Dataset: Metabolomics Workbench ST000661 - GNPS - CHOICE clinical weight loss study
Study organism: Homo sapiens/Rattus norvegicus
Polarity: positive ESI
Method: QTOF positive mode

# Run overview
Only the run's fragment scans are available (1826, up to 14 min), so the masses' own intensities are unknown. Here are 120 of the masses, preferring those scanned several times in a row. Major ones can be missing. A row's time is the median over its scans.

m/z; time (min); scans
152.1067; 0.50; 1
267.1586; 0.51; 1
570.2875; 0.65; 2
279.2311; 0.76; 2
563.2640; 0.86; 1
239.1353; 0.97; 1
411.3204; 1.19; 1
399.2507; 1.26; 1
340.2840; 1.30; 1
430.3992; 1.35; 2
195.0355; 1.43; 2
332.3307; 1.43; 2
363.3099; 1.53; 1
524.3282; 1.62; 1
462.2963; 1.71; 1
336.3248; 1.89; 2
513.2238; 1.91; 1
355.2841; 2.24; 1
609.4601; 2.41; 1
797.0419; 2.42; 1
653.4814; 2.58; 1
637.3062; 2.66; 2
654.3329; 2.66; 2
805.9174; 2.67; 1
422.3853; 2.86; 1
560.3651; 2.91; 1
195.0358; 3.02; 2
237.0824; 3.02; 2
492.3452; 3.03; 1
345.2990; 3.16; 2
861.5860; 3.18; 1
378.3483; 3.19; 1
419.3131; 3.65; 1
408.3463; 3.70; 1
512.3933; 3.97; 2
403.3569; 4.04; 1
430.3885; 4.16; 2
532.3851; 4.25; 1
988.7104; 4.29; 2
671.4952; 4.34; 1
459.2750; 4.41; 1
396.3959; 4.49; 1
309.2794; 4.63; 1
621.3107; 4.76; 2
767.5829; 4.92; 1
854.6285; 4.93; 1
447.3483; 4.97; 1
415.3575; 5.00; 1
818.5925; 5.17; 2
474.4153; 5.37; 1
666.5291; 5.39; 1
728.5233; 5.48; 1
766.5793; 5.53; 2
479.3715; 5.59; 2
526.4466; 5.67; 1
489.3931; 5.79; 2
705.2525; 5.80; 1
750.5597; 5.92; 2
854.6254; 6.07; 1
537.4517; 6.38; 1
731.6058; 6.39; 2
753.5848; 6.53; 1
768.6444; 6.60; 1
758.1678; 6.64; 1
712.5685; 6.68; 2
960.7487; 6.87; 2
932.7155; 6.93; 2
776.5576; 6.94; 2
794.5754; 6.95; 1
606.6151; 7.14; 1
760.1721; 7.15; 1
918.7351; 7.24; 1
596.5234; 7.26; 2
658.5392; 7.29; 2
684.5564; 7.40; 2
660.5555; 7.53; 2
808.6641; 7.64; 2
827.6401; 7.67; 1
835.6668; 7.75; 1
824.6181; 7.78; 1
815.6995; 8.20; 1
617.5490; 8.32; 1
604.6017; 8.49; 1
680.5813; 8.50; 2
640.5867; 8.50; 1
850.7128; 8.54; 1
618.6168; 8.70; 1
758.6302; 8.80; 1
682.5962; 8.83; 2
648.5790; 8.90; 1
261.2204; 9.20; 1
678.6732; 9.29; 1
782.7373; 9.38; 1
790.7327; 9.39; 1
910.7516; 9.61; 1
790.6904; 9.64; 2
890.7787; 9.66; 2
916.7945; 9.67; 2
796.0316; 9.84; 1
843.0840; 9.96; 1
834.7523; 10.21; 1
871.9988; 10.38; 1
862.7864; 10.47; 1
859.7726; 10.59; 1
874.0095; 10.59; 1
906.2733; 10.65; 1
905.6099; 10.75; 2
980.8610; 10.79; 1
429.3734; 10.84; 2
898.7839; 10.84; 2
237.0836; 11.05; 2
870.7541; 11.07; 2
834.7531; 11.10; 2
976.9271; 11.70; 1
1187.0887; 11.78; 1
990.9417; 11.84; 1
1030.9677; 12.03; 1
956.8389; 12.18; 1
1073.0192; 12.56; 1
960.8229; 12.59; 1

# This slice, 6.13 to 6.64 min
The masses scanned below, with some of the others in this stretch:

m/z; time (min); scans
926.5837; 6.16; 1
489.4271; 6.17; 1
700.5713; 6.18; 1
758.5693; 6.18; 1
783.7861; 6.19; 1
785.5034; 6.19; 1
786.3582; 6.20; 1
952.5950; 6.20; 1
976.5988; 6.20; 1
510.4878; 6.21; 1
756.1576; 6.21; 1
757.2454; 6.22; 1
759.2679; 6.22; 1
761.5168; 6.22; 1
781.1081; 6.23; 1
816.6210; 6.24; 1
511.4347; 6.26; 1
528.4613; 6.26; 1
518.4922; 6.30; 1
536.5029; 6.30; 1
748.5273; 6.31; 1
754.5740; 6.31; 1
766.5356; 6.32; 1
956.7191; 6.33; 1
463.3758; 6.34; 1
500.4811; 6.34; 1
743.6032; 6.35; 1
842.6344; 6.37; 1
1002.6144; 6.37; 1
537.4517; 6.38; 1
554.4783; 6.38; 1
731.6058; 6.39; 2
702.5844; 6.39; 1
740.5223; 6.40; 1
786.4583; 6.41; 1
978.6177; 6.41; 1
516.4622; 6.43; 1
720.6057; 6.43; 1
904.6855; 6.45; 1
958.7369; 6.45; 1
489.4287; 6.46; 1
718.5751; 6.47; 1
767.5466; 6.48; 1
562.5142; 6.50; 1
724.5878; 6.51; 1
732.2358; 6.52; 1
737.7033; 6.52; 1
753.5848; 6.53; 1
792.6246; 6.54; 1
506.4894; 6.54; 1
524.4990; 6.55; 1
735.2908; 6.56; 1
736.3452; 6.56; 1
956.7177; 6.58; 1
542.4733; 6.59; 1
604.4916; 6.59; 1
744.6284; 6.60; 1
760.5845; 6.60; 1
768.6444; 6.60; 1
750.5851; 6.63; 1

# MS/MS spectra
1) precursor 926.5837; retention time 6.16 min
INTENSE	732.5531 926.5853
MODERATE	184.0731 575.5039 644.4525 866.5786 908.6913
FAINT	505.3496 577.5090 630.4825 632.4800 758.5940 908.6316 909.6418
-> Best ion formula, uncertain: C51H86NNaO10P+. Another ion of the same compound would help confirm this.

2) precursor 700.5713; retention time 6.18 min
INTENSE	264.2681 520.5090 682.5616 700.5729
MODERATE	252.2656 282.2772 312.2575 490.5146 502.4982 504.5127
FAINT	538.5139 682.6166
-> Fragments are those of a hexosylceramide. Mass fits HexCer 18:1;O2/16:0, C40H77NO8, as [M+H]+.
Annotated peaks: m/z 700.5729 precursor | m/z 682.5616 C40H76NO7+ | m/z 520.5090 C34H66NO2+ | m/z 504.5127 C34H66NO+ | m/z 502.4982 C34H64NO+ | m/z 264.2681 C18H34N+

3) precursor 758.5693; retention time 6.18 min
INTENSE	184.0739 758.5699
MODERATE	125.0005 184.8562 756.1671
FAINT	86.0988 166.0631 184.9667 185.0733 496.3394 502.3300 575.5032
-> phosphatidylcholine; PC 34:2; C42H80NO8P; [M+H]+. Only the total of carbons and double bonds is known.
Annotated peaks: m/z 758.5699 precursor | m/z 496.3394 C24H51NO7P+ | m/z 184.0739 C5H15NO4P+ | m/z 125.0005 C2H6O4P+

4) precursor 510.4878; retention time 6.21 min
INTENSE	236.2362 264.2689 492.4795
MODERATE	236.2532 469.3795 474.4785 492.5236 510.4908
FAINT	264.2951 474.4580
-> Likely formula C32H63NO3 ([M+H]+, ion C32H64NO3+).
Annotated peaks: m/z 510.4908 precursor | m/z 492.4795 C32H62NO2+ | m/z 264.2689 C18H34N+ | m/z 236.2362 C16H30N+

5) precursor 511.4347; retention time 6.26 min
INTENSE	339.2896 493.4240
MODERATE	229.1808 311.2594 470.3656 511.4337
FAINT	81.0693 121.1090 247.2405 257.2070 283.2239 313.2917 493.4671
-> Likely formula C31H58O5 ([M+H]+, ion C31H59O5+).
Annotated peaks: m/z 511.4337 precursor | m/z 493.4240 C31H57O4+ | m/z 339.2896 C21H39O3+ | m/z 311.2594 C19H35O3+ | m/z 229.1808 C13H25O3+

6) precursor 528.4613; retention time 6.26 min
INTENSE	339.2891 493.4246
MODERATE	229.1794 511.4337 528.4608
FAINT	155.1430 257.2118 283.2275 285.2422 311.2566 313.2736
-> Appears at about the same time as scan 5, and together they fit one molecule, C31H58O5, as [M+H]+ there and [M+NH4]+ here. Lipid: DG 10:0_18:1 (C31H58O5, [M+NH4]+).
Annotated peaks: m/z 528.4608 precursor | m/z 511.4337 C31H59O5+ | m/z 493.4246 C31H57O4+ | m/z 339.2891 C21H39O3+ | m/z 257.2118 C15H29O3+ | m/z 229.1794 C13H25O3+

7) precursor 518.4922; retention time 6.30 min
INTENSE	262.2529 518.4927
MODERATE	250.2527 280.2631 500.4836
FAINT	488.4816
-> The ion is C34H64NO2+.
Annotated peaks: m/z 518.4927 precursor | m/z 500.4836 C34H62NO+ | m/z 280.2631 C18H34NO+ | m/z 262.2529 C18H32N+ | m/z 250.2527 C17H32N+

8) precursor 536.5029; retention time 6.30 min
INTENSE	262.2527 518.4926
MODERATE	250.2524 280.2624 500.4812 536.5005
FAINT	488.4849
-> Likely formula C34H65NO3 ([M+H]+, ion C34H66NO3+). Class: Sphingolipids.
Annotated peaks: m/z 536.5005 precursor | m/z 518.4926 C34H64NO2+ | m/z 500.4812 C34H62NO+ | m/z 280.2624 C18H34NO+ | m/z 262.2527 C18H32N+ | m/z 250.2524 C17H32N+

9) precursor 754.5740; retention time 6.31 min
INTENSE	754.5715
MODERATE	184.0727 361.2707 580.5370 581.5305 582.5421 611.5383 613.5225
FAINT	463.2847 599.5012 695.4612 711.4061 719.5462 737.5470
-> Best ion formula, uncertain: C43H81NO7P+.
Annotated peaks: m/z 754.5715 precursor | m/z 737.5470 C43H78O7P+ | m/z 613.5225 C40H69O4+ | m/z 611.5383 C41H71O3+ | m/z 599.5012 C39H67O4+ | m/z 581.5305 C40H69O2+ | m/z 463.2847 C23H44O7P+ | m/z 184.0727 C5H15NO4P+

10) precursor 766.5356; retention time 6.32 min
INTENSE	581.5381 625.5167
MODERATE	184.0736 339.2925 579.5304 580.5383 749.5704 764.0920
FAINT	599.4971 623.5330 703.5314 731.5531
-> Best ion formula, uncertain: C43H77NO8P+. Another ion of the same compound would help confirm this.
Annotated peaks: m/z 184.0736 C5H15NO4P+

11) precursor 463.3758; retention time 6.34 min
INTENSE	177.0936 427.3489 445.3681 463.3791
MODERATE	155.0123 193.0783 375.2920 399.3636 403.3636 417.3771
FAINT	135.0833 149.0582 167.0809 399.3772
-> Best ion formula, uncertain: C29H51O4+. Another ion of the same compound would help confirm this.
Annotated peaks: m/z 463.3791 precursor | m/z 445.3681 C29H49O3+ | m/z 399.3636 C28H47O+

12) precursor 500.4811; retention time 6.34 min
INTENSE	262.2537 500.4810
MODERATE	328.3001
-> Appears at about the same time as scan 8, and the two masses fit one molecule, C34H65NO3, as [M+H]+ there and [M+H-2H2O]+ here. Tentatively the lipid Cer 34:2;O2 (C34H65NO3, [M+H-2H2O]+). Another ion of the same compound would help confirm this.
Annotated peaks: m/z 500.4810 precursor | m/z 328.3001 C23H38N+ | m/z 262.2537 C18H32N+

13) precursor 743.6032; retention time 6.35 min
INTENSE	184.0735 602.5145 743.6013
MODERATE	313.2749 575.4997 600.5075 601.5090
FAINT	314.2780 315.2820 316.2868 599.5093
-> Likely formula C42H83N2O6P ([M+H]+, ion C42H84N2O6P+).
Annotated peaks: m/z 743.6013 precursor | m/z 184.0735 C5H15NO4P+

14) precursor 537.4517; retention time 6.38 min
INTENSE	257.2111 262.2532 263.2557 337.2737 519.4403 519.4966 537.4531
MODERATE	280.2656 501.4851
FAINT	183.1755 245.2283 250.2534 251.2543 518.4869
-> The ion is C33H61O5+.

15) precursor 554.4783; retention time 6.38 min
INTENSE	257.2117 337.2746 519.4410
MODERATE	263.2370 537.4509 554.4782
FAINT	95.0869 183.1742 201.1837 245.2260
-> Fragments are those of a diacylglycerol. Mass fits DG 12:0_18:2, C33H60O5, as [M+NH4]+.
Annotated peaks: m/z 554.4782 precursor | m/z 537.4509 C33H61O5+ | m/z 519.4410 C33H59O4+ | m/z 337.2746 C21H37O3+ | m/z 263.2370 C18H31O+ | m/z 257.2117 C15H29O3+ | m/z 245.2260 C18H29+ | m/z 183.1742 C12H23O+

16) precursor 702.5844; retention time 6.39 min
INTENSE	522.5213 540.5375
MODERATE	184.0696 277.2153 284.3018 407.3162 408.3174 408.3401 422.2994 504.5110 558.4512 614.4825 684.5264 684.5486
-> Best ion formula, uncertain: C40H80NO8+.

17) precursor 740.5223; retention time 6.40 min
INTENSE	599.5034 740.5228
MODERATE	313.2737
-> The ion is C41H75NO8P+. Class: Glycerophospholipids.
Annotated peaks: m/z 740.5228 precursor | m/z 599.5034 C39H67O4+ | m/z 313.2737 C19H37O3+

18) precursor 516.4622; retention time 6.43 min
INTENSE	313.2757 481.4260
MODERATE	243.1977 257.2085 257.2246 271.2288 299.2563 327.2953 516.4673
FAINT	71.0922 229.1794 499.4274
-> The ion is C30H62NO5+.
Annotated peaks: m/z 516.4673 precursor | m/z 481.4260 C30H57O4+ | m/z 313.2757 C19H37O3+ | m/z 271.2288 C19H29N+• | m/z 243.1977 C17H25N+•

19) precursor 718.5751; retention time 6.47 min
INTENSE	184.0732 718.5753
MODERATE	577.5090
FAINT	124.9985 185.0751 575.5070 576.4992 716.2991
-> [M+H]+ of PC O-32:1, C40H80NO7P (rule-based lipid annotation). Only the total of carbons and double bonds is known.
Annotated peaks: m/z 718.5753 precursor | m/z 184.0732 C5H15NO4P+

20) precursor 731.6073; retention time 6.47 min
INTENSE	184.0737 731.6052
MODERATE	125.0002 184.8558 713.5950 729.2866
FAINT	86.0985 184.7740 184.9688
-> SM 36:1;O2, C41H83N2O6P, [M+H]+; sphingomyelin by its class-specific fragments. Sum composition; the individual chains are not resolved.
Annotated peaks: m/z 731.6052 precursor | m/z 713.5950 C41H82N2O5P+ | m/z 184.0737 C5H15NO4P+ | m/z 125.0002 C2H6O4P+

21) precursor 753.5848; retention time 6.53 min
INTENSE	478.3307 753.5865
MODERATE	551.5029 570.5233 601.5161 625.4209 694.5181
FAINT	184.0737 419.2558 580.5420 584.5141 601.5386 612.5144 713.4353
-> Likely the lipid SM 36:1;O2 (C41H83N2O6P, [M+Na]+). This scan alone may not settle the call.
Annotated peaks: m/z 753.5865 precursor | m/z 694.5181 C38H74NNaO6P+ | m/z 478.3307 C24H49NO6P+

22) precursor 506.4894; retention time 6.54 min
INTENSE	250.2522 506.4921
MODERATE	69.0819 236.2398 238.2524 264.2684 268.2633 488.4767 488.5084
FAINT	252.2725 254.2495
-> Likely formula C33H65NO3 ([M+H-H2O]+, ion C33H64NO2+).
Annotated peaks: m/z 506.4921 precursor | m/z 268.2633 C17H34NO+ | m/z 264.2684 C18H34N+ | m/z 254.2495 C16H32NO+ | m/z 250.2522 C17H32N+ | m/z 238.2524 C16H32N+

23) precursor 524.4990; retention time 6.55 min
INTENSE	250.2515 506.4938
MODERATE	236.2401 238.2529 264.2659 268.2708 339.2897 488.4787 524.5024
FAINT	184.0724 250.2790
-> Appears at about the same time as scan 22, and together they fit one molecule, C33H65NO3, as [M+H-H2O]+ there and [M+H]+ here. Tentatively the lipid Cer 33:1;O2 (C33H65NO3, [M+H]+).
Annotated peaks: m/z 524.5024 precursor | m/z 506.4938 C33H64NO2+ | m/z 339.2897 C21H39O3+ | m/z 250.2515 C17H32N+ | m/z 238.2529 C16H32N+

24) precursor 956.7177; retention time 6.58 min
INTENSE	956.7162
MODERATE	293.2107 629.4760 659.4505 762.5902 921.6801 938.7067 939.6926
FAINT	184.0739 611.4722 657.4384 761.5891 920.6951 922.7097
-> Precursor loses NH3 to 939.6926, H2O to 938.7067, H2O + NH3 to 921.6801, 2 H2O to 920.6951. No confident formula. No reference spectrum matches.

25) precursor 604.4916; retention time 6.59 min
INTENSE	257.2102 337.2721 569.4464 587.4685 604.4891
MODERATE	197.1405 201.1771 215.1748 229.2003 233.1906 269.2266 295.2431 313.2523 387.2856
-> Precursor loses NH3 to 587.4685. Ranked ion formulas (unconfirmed): C37H66NO5+ 0.88. If right, neutral C37H62O5, [M+NH4]+. Assuming C37H66NO5+: assigned ions: 587.4685 C37H63O5+, 337.2721 C21H37O3+, 313.2523 C22H33O+, 295.2431 C22H31+, 269.2266 C20H29+, 257.2102 C15H29O3+, 233.1906 C16H25O+. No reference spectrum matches.

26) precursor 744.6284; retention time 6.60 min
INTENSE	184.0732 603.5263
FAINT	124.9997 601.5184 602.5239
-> Best ion formula, uncertain: C43H87NO6P+.
Candidates for C43H87NO6P [M]+, with the chance of each: 12% CCCCCCCCCCCCCCCCCC(=O)C(COP(=O)(O)OCC[N+](C)(C)C)C(=O)CCCCCCCCCCCCCCCCC | 88% none of these
Annotated peaks: m/z 184.0732 C5H15NO4P+

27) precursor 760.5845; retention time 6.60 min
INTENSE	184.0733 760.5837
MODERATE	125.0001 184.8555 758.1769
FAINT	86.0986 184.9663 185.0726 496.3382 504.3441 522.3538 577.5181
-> Lipid: PC 34:1 (C42H82NO8P, [M+H]+). Sum composition; the individual chains are not resolved.
Annotated peaks: m/z 760.5837 precursor | m/z 184.0733 C5H15NO4P+ | m/z 125.0001 C2H6O4P+

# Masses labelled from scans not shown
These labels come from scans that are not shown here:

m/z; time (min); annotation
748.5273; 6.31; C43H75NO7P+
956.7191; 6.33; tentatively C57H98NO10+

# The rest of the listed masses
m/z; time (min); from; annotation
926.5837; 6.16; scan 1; tentatively C51H86NNaO10P+
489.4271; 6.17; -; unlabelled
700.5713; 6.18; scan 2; HexCer 18:1;O2/16:0, C40H77NO8 [M+H]+
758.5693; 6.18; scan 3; PC 34:2, C42H80NO8P [M+H]+
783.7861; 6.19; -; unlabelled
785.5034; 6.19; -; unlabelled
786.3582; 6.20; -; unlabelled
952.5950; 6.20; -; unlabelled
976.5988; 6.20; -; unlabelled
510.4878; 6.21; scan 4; probably C32H63NO3 [M+H]+
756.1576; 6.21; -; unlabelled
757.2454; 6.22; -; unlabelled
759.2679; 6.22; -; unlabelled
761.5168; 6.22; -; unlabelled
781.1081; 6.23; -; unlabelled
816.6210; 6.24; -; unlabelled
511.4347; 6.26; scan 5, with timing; probably [M+H]+ of the molecule that gives 528.4613 (DG 10:0_18:1)
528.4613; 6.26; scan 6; DG 10:0_18:1, C31H58O5 [M+NH4]+
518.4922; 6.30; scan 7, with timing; probably [M+H-H2O]+ of the molecule that gives 500.4811 (tentatively Cer 34:2;O2)
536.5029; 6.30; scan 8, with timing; probably [M+H]+ of the molecule that gives 500.4811 (tentatively Cer 34:2;O2)
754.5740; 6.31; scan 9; tentatively C43H81NO7P+
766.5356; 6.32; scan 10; tentatively C43H77NO8P+
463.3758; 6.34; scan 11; tentatively C29H51O4+
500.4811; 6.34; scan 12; tentatively Cer 34:2;O2, C34H65NO3 [M+H-2H2O]+
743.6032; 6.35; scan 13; probably C42H83N2O6P [M+H]+
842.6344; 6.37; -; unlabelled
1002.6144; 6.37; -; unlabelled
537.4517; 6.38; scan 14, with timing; probably [M+H]+ of the molecule that gives 554.4783 (DG 12:0_18:2)
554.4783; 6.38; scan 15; DG 12:0_18:2, C33H60O5 [M+NH4]+
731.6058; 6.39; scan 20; SM 36:1;O2, C41H83N2O6P [M+H]+
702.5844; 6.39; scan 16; tentatively C40H80NO8+
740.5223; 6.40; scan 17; C41H75NO8P+
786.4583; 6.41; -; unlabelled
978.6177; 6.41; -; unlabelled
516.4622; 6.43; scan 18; C30H62NO5+
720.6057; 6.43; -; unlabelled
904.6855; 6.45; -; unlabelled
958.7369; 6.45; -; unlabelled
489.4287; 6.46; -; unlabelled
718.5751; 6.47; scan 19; PC O-32:1, C40H80NO7P [M+H]+
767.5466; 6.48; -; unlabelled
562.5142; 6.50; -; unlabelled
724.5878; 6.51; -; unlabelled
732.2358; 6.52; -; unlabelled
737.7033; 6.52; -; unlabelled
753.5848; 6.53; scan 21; likely SM 36:1;O2, C41H83N2O6P [M+Na]+
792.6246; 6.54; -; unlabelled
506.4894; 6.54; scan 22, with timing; probably [M+H-H2O]+ of the molecule that gives 524.4990 (tentatively Cer 33:1;O2)
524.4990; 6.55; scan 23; tentatively Cer 33:1;O2, C33H65NO3 [M+H]+
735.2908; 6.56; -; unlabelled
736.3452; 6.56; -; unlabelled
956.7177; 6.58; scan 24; unlabelled
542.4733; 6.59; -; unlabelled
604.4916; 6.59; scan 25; unlabelled
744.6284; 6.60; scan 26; tentatively C43H87NO6P+
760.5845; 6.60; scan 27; PC 34:1, C42H82NO8P [M+H]+
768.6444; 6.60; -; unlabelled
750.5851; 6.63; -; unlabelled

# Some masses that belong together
- At 6.26 min, 2 masses probably come from one molecule, DG 10:0_18:1 (C31H58O5): 528.4613 [M+NH4]+ and 511.4347 [M+H]+.
- At 6.34 min, 3 masses probably come from one molecule, tentatively Cer 34:2;O2 (C34H65NO3): 500.4811 [M+H-2H2O]+, 536.5029 [M+H]+ and 518.4922 [M+H-H2O]+.
- At 6.38 min, 2 masses probably come from one molecule, DG 12:0_18:2 (C33H60O5): 554.4783 [M+NH4]+ and 537.4517 [M+H]+.
- At 6.55 min, 2 masses probably come from one molecule, tentatively Cer 33:1;O2 (C33H65NO3): 524.4990 [M+H]+ and 506.4894 [M+H-H2O]+.